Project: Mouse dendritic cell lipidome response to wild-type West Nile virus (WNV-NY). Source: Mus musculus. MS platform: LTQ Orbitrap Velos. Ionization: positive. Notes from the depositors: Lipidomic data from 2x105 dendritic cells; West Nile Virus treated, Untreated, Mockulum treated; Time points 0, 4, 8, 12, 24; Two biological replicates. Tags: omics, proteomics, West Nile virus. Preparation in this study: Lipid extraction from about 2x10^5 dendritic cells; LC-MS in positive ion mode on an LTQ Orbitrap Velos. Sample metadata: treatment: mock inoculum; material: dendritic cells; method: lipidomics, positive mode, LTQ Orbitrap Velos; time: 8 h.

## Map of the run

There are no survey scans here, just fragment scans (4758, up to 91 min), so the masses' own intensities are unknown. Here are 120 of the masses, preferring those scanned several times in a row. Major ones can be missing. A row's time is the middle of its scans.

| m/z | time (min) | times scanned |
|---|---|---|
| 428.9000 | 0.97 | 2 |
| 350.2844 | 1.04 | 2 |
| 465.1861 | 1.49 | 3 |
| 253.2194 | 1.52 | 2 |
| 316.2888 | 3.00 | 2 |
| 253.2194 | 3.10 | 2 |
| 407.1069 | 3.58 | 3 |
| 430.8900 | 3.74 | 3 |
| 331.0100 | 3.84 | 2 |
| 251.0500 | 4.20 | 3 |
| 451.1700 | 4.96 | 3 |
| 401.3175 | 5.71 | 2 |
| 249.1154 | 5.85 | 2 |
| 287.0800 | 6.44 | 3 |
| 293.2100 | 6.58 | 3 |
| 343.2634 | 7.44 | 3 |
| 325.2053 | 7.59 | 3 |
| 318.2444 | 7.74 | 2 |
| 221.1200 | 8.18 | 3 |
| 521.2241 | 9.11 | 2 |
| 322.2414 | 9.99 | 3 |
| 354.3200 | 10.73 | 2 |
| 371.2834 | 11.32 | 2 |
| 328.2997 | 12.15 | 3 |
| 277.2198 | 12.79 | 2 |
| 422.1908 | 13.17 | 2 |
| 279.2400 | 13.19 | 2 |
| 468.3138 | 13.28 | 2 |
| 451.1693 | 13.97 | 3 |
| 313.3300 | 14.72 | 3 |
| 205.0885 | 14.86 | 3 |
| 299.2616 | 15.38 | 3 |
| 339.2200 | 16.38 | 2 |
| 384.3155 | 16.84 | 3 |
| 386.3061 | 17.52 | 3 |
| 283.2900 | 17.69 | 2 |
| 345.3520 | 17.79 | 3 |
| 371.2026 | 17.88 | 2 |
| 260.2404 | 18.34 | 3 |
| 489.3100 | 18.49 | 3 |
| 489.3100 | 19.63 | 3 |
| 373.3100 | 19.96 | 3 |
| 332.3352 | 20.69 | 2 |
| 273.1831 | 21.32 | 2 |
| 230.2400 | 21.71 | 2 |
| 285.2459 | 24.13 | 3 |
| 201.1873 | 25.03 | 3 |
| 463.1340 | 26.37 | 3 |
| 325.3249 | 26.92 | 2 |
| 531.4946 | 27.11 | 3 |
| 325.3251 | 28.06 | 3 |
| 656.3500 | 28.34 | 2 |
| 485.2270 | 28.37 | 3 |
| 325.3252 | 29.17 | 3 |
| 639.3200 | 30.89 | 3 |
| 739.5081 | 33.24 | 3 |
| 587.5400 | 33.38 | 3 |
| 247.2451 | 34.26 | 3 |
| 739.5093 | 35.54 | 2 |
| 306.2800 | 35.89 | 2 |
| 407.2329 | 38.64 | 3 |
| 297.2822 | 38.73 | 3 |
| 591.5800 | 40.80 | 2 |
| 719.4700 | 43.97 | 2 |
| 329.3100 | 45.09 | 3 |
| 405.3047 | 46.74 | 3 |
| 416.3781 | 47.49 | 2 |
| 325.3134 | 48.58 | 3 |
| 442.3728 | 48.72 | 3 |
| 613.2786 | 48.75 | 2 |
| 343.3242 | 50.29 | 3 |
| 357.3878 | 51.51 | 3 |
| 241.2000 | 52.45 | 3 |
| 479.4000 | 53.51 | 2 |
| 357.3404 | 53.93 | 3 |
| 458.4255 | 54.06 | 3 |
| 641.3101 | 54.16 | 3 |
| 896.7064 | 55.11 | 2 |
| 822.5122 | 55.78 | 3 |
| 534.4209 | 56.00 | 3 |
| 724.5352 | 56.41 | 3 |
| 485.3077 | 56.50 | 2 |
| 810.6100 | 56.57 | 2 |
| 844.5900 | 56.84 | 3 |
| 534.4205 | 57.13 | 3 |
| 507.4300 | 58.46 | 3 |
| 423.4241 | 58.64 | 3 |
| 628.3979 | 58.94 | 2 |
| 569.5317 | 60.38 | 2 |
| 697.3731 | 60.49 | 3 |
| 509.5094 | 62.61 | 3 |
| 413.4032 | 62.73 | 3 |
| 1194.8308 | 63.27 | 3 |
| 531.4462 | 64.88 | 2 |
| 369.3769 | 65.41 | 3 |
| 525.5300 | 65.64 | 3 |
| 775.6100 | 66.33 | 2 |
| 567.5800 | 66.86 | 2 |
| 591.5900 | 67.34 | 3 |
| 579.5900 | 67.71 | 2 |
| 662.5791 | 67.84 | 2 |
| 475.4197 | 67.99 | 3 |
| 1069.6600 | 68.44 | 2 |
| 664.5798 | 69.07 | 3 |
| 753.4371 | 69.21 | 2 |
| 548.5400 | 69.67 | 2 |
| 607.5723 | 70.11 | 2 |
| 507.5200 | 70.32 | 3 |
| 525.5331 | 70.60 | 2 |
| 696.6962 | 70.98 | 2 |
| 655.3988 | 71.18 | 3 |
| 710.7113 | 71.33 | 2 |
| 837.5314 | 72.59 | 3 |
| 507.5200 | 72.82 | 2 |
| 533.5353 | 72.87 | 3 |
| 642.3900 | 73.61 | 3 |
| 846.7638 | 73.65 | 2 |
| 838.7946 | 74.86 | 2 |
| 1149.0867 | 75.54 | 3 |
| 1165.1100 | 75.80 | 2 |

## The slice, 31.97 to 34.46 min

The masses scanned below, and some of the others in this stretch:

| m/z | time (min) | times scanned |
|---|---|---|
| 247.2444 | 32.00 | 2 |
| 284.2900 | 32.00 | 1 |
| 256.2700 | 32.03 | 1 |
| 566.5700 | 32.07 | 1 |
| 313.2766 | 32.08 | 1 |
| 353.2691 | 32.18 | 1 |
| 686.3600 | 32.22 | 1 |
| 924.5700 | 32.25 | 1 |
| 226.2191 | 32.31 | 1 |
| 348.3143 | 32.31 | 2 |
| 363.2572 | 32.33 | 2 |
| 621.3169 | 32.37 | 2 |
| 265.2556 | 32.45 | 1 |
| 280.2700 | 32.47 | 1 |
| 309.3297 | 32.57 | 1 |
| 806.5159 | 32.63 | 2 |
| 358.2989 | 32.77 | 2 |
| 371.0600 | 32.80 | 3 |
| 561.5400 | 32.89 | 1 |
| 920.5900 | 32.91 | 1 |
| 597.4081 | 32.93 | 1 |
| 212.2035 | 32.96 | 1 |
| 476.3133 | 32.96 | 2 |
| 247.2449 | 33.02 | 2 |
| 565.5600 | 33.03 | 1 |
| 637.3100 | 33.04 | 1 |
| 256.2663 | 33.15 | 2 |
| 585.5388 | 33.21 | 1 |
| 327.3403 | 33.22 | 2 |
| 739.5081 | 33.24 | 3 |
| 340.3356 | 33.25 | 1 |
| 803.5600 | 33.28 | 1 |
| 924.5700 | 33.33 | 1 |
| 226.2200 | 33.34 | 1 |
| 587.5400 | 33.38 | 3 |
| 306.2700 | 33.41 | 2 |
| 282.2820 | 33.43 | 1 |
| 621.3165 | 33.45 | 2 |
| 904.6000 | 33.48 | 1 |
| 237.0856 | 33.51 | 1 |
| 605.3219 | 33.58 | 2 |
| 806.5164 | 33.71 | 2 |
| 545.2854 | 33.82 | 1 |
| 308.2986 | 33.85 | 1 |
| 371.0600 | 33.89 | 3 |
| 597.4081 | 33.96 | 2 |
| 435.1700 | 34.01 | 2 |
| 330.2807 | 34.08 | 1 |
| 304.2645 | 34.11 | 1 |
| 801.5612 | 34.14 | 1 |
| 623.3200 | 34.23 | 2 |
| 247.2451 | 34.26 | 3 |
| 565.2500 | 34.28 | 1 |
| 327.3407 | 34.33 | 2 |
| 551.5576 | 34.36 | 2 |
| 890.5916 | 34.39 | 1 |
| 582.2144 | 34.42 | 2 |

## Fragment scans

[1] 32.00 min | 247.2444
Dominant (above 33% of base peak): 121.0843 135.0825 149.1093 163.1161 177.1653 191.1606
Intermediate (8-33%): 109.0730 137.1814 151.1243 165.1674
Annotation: Composition C18H31+; not identified further. A better scan would help confirm this. Some main peaks are unassigned, so the spectrum may be mixed.

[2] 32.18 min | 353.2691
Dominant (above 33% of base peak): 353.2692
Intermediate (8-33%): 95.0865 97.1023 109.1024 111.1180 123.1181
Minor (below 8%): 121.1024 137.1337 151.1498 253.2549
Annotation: Tentative formulas, best first: C21H37O4+ 0.39. Small ions: 111.1180 C8H15+, 97.1023 C7H13+.

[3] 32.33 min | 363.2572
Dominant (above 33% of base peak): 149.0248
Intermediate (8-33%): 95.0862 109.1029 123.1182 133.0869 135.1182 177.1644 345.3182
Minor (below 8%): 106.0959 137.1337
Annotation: Tentative formulas, best first: C22H35O4+ 0.46. Small ions: 109.1029 C8H13+.

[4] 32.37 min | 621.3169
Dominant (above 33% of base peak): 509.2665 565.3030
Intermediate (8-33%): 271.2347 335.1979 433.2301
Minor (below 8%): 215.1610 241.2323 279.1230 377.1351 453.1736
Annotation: Composition C33H51O7P2+; not identified further. A better scan would help confirm this. Some main peaks are unassigned, so the spectrum may be mixed.

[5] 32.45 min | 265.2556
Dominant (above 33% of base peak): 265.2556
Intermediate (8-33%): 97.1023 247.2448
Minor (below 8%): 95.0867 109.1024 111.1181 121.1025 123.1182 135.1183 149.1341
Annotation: Composition C18H33O+; not identified further. Estimated probability 1.00. Likely class: Fatty Acyls.
Fragment ions:
95.0867 C7H11+ (C11H22O lost)
97.1023 C7H13+ (C11H20O lost)
109.1024 C8H13+ (C10H20O lost)
111.1181 C8H15+ (C10H18O lost)
121.1025 C9H13+ (C9H20O lost)
123.1182 C9H15+ (C9H18O lost)
135.1183 C10H15+ (C8H18O lost)
149.1341 C11H17+ (C7H16O lost)
247.2448 C18H31+ (H2O lost)
265.2556 C18H33O+ precursor

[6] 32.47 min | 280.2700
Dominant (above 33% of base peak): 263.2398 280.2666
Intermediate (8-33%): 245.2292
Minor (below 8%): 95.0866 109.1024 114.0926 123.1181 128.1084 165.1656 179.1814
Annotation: Unassigned.

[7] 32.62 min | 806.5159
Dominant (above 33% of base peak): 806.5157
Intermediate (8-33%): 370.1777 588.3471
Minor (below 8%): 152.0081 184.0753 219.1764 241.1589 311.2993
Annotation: Tentatively CC(C)Cc1cc(Cn2c(=O)n(Cc3cc(CC(C)C)c(O)c(C(C)(C)C)c3)c(=O)n(Cc3cc(CC(C)C)c(O)c(C(C)(C)C)c3)c2=O)cc(C(C)(C)C)c1O or a related isomer (C48H69N3O6, [M+Na]+). Estimated probability 0.51. Likely class: Benzene and substituted derivatives.
Fragment ions:
152.0081 C3H3N3NaO3+
311.2993 C20H39O2+
806.5157 C48H69N3NaO6+ precursor

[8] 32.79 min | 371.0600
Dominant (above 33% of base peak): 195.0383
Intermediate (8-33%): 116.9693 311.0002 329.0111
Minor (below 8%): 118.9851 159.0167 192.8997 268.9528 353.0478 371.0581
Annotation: Tentative formulas, best first: C10H15N2O13+ 0.30.

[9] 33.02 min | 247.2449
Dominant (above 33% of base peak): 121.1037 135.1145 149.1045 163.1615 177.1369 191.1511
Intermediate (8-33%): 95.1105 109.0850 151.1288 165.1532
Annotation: Composition C18H31+; not identified further. A better scan would help confirm this. Some main peaks are unassigned, so the spectrum may be mixed.

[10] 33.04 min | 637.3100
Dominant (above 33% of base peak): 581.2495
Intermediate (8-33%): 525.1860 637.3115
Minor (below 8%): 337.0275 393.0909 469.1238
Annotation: Tentative formulas, best first: C29H49O15+ 0.30. Neutral losses: C4H8 to 581.2495.

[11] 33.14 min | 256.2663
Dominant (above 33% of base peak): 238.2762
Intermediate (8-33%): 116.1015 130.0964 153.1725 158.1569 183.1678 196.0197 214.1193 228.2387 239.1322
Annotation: Small ions: 158.1569 C9H20NO+.

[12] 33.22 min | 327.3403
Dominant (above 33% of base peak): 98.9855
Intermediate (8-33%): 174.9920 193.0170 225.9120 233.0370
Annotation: Composition C20H43N2O+; not identified further. A better scan would help confirm this.

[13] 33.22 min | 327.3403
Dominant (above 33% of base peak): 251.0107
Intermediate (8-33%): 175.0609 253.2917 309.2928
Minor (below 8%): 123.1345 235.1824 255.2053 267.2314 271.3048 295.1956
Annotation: Composition C20H43N2O+; not identified further. A better scan would help confirm this. Some main peaks are unassigned, so the spectrum may be mixed.

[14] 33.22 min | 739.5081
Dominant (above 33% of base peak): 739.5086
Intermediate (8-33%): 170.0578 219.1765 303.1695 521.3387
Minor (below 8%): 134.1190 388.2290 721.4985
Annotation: Tentative formulas, best first: C40H72N2O8P+ 0.23.

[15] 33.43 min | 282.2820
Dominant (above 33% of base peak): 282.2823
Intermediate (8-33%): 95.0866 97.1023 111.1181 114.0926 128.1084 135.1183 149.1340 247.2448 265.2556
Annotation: Tentatively the lipid FA 18:1 amide (C18H35NO, [M+H]+). Estimated probability 0.53.
Fragment ions:
95.0866 C7H11+ (C11H25NO lost)
97.1023 C7H13+ (C11H23NO lost)
111.1181 C8H15+ (C10H21NO lost)
114.0926 C6H12NO+ (C12H24 lost)
128.1084 C7H14NO+ (C11H22 lost)
135.1183 C10H15+
149.1340 C11H17+
247.2448 C18H31+ (H2O + NH3 lost)
265.2556 C18H33O+ (NH3 lost)
282.2823 C18H36NO+ precursor

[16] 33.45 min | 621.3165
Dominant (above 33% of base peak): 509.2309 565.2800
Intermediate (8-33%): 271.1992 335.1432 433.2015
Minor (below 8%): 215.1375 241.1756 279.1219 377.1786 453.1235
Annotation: Composition C33H51O7P2+; not identified further. A better scan would help confirm this.

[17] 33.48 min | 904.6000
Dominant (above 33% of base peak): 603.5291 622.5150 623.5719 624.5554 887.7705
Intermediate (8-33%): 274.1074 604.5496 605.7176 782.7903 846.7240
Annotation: Best ion formula, uncertain: C47H87NO13P+. Estimated probability 0.64.
Fragment ions:
274.1074 C8H21NO7P+
604.5496 C35H75NO4P+

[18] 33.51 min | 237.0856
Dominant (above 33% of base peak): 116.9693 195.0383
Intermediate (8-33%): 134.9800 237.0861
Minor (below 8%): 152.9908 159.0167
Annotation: Probably not a sample metabolite as such: calcium adduct ion, CaC8H21O3S+. Estimated probability 0.93.

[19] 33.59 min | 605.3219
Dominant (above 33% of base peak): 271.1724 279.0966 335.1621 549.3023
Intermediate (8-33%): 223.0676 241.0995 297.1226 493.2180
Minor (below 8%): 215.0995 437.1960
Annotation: Likely Bis (2,4-di-tert-butylphenyl) pentaerythritol diphosphite, CC(C)(C)c1ccc(OP2OCC3(CO2)COP(Oc2ccc(C(C)(C)C)cc2C(C)(C)C)OC3)c(C(C)(C)C)c1 (C33H50O6P2, [M+H]+). Estimated probability 0.73. Likely class: Benzene and substituted derivatives. A better scan would help confirm this.
Fragment ions:
241.0995 C12H18O3P+
Ranked candidates for C33H50O6P2 [M+H]+:
Bis (2,4-di-tert-butylphenyl) pentaerythritol diphosphite, CC(C)(C)c1ccc(OP2OCC3(CO2)COP(Oc2ccc(C(C)(C)C)cc2C(C)(C)C)OC3)c(C(C)(C)C)c1: 0.73
something else: 0.27

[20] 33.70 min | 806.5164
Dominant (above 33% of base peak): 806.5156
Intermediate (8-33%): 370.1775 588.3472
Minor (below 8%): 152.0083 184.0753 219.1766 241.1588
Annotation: Tentatively CC(C)Cc1cc(Cn2c(=O)n(Cc3cc(CC(C)C)c(O)c(C(C)(C)C)c3)c(=O)n(Cc3cc(CC(C)C)c(O)c(C(C)(C)C)c3)c2=O)cc(C(C)(C)C)c1O or a related isomer (C48H69N3O6, [M+Na]+). Estimated probability 0.51. Likely class: Benzene and substituted derivatives.
Fragment ions:
152.0083 C3H3N3NaO3+
219.1766 C15H23O+
806.5156 C48H69N3NaO6+ precursor

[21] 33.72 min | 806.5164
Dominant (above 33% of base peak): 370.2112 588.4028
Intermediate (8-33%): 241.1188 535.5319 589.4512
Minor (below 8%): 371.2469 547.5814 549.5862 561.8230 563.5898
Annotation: Likely formula C48H69N3O6 ([M+Na]+, ion C48H69N3NaO6+). Estimated probability 0.75. Likely class: Benzene and substituted derivatives. A better scan would help confirm this.

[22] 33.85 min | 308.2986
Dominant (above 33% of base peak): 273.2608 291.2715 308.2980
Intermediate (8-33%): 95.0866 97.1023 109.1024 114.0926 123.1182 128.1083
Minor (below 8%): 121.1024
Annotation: Likely the lipid FA 20:2 amide (C20H37NO, [M+H]+). Estimated probability 0.88.
Fragment ions:
95.0866 C7H11+
97.1023 C7H13+
109.1024 C8H13+ (C12H25NO lost)
114.0926 C6H12NO+ (C14H26 lost)
121.1024 C9H13+ (C11H25NO lost)
123.1182 C9H15+ (C11H23NO lost)
128.1083 C7H14NO+ (C13H24 lost)
273.2608 C20H33+ (H2O + NH3 lost)
291.2715 C20H35O+ (NH3 lost)
308.2980 C20H38NO+ precursor

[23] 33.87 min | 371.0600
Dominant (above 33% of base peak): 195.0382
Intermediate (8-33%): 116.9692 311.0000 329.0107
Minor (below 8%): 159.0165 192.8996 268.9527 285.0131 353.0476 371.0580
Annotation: Tentative formulas, best first: C10H15N2O13+ 0.29.

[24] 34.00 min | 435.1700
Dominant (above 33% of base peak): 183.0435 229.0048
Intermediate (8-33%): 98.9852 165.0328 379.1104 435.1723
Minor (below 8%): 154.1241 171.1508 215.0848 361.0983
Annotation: Likely formula C19H32O7P2 ([M+H]+, ion C19H33O7P2+). Estimated probability 0.81.
Fragment ions:
98.9852 H4O4P+
165.0328 C5H10O4P+
229.0048 C5H11O6P2+
379.1104 C15H25O7P2+ (C4H8 lost)
435.1723 C19H33O7P2+ precursor
Ranked candidates for C19H32O7P2 [M+H]+:
CC(C)(C)c1ccc(OP2OCC(CO)(COP(O)O)CO2)c(C(C)(C)C)c1 (in silico): 0.18
something else: 0.82

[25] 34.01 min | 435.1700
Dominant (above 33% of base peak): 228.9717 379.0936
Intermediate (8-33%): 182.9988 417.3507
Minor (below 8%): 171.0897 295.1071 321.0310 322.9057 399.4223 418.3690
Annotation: Best ion formula, uncertain: C19H33O7P2+. A better scan would help confirm this. Some main peaks are unassigned, so the spectrum may be mixed.

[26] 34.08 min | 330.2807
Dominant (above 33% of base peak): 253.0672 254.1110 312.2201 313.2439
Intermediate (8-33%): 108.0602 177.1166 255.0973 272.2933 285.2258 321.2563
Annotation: Best ion formula, uncertain: C20H37NNaO+. Another ion of the same compound would help confirm this. Some main peaks are unassigned, so the spectrum may be mixed.

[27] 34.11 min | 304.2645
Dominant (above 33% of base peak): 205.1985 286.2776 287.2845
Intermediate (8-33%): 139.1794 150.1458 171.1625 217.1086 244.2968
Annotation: Composition C18H35NNaO+; not identified further. Another ion of the same compound would help confirm this.

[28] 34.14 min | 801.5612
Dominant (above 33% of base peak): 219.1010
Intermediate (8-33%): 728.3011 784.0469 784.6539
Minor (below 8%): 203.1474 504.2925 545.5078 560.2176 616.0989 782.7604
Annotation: Likely formula C48H69N3O6 ([M+NH4]+, ion C48H73N4O6+). Another ion of the same compound would help confirm this. Estimated probability 0.73.
Fragment ions:
219.1010 C8H15N2O5+

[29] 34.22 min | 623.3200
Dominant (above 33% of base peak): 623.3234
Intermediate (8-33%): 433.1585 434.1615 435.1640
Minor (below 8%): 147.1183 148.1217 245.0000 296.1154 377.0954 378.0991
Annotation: Best ion formula, uncertain: C33H51O7P2+. The selected precursor is its M+2 isotope peak.

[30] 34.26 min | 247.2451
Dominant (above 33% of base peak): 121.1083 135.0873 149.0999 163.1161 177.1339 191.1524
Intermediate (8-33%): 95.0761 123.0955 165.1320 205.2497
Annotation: Composition C18H31+; not identified further. A better scan would help confirm this. Some main peaks are unassigned, so the spectrum may be mixed.

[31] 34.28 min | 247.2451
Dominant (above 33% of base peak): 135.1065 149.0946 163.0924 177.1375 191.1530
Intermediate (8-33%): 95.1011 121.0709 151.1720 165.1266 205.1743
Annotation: Composition C18H31+; not identified further. A better scan would help confirm this. Some main peaks are unassigned, so the spectrum may be mixed.

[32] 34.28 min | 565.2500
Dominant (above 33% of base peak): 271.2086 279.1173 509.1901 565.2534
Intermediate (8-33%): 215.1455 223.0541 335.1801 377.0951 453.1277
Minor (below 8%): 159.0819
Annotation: Best ion formula, uncertain: C29H43O7P2+. Estimated probability 0.58.
Fragment ions:
159.0819 C11H11O+
215.1455 C15H19O+
271.2086 C19H27O+
377.0951 C15H23O7P2+ (C14H20 lost)
453.1277 C21H27O7P2+ (C8H16 lost)
509.1901 C25H35O7P2+ (C4H8 lost)
565.2534 C29H43O7P2+ precursor

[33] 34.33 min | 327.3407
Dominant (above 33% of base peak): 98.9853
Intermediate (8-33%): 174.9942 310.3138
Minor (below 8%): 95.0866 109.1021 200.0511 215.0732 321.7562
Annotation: Composition C20H43N2O+; not identified further. A better scan would help confirm this.

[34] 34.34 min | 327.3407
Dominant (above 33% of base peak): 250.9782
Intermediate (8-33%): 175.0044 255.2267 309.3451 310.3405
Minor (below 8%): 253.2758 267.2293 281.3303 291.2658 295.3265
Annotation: Composition C20H43N2O+; not identified further. A better scan would help confirm this. Some main peaks are unassigned, so the spectrum may be mixed.

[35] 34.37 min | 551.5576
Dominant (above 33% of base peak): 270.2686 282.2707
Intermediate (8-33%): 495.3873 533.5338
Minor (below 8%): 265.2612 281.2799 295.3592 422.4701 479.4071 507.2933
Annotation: Tentative formulas, best first: C35H71N2O2+ 0.11.

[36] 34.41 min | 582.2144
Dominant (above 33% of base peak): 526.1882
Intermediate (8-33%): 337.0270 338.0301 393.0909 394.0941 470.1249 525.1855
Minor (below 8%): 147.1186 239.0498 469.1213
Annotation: Tentative formulas, best first: C34H32NO8+ 0.10.

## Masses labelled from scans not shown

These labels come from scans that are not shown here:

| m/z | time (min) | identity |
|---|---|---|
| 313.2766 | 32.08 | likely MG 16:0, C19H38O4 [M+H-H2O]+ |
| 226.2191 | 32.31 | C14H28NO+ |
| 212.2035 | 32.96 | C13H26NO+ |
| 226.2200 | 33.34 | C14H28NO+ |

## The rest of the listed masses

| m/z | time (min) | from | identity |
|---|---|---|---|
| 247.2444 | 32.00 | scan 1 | probably C18H31+ (the spectrum may be mixed) |
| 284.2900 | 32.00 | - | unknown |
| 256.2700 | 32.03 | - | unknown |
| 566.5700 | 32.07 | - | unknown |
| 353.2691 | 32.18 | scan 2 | unknown |
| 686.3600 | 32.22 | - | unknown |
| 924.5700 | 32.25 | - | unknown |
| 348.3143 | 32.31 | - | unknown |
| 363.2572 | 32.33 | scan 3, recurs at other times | unknown (perhaps background, or a peak's tail) |
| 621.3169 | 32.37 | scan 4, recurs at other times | probably C33H51O7P2+ (the spectrum may be mixed) (perhaps background, or a peak's tail) |
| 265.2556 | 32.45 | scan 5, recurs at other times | C18H33O+ (perhaps background, or a peak's tail) |
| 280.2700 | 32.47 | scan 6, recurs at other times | unknown (perhaps background, or a peak's tail) |
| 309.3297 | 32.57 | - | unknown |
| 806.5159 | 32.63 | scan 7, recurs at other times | tentatively CC(C)Cc1cc(Cn2c(=O)n(Cc3cc(CC(C)C)c(O)c(C(C)(C)C)c3)c(=O)n(Cc3cc(CC(C)C)c(O)c(C(C)(C)C)c3)c2=O)cc(C(C)(C)C)c1O or an isomer, C48H69N3O6 [M+Na]+, usually a lab contaminant (perhaps background, or a peak's tail) |
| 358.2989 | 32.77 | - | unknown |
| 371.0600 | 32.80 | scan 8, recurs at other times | unknown (perhaps background, or a peak's tail) |
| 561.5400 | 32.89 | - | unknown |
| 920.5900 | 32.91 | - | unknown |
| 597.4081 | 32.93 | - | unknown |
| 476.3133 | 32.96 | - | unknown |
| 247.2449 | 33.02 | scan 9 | probably C18H31+ (the spectrum may be mixed) |
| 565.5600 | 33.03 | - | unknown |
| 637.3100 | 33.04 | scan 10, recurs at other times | unknown (perhaps background, or a peak's tail) |
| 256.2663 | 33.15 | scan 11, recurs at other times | unknown (perhaps background, or a peak's tail) |
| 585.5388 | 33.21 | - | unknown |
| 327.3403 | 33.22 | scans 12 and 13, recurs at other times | probably C20H43N2O+ (perhaps background, or a peak's tail) |
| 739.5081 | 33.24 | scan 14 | unknown |
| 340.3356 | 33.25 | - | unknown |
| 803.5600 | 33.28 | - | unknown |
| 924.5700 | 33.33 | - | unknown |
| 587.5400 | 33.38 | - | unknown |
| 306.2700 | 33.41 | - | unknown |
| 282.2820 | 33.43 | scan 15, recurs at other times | tentatively FA 18:1 amide, C18H35NO [M+H]+, usually a lab contaminant (perhaps background, or a peak's tail) |
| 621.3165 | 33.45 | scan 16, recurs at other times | probably C33H51O7P2+ (perhaps background, or a peak's tail) |
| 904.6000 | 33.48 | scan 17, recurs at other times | tentatively C47H87NO13P+ (perhaps background, or a peak's tail) |
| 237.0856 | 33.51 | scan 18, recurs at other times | probably a calcium adduct ion (perhaps background, or a peak's tail) |
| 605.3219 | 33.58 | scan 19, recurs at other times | likely Bis (2,4-di-tert-butylphenyl) pentaerythritol diphosphite, C33H50O6P2 [M+H]+, usually a lab contaminant (perhaps background, or a peak's tail) |
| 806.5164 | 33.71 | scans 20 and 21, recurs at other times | tentatively CC(C)Cc1cc(Cn2c(=O)n(Cc3cc(CC(C)C)c(O)c(C(C)(C)C)c3)c(=O)n(Cc3cc(CC(C)C)c(O)c(C(C)(C)C)c3)c2=O)cc(C(C)(C)C)c1O or an isomer, C48H69N3O6 [M+Na]+, usually a lab contaminant (perhaps background, or a peak's tail) |
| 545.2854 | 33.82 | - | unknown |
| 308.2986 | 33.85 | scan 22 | likely FA 20:2 amide, C20H37NO [M+H]+ |
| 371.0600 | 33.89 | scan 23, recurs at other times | unknown (perhaps background, or a peak's tail) |
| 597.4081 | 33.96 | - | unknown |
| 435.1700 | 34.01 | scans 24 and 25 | probably C19H32O7P2 [M+H]+ |
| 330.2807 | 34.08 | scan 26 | tentatively C20H37NNaO+ (the spectrum may be mixed) |
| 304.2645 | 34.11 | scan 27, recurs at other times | probably C18H35NNaO+ (perhaps background, or a peak's tail) |
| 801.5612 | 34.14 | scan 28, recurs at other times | probably C48H69N3O6 [M+NH4]+ (perhaps background, or a peak's tail) |
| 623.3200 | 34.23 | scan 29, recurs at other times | perhaps an isotope peak of C33H51O7P2+ (perhaps background, or a peak's tail) |
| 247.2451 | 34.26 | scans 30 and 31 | probably C18H31+ (the spectrum may be mixed) |
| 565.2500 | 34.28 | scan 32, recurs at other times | tentatively C29H43O7P2+ (perhaps background, or a peak's tail) |
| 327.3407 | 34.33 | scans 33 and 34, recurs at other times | probably C20H43N2O+ (perhaps background, or a peak's tail) |
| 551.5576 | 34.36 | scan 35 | unknown |
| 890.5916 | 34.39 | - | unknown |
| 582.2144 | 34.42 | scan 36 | unknown |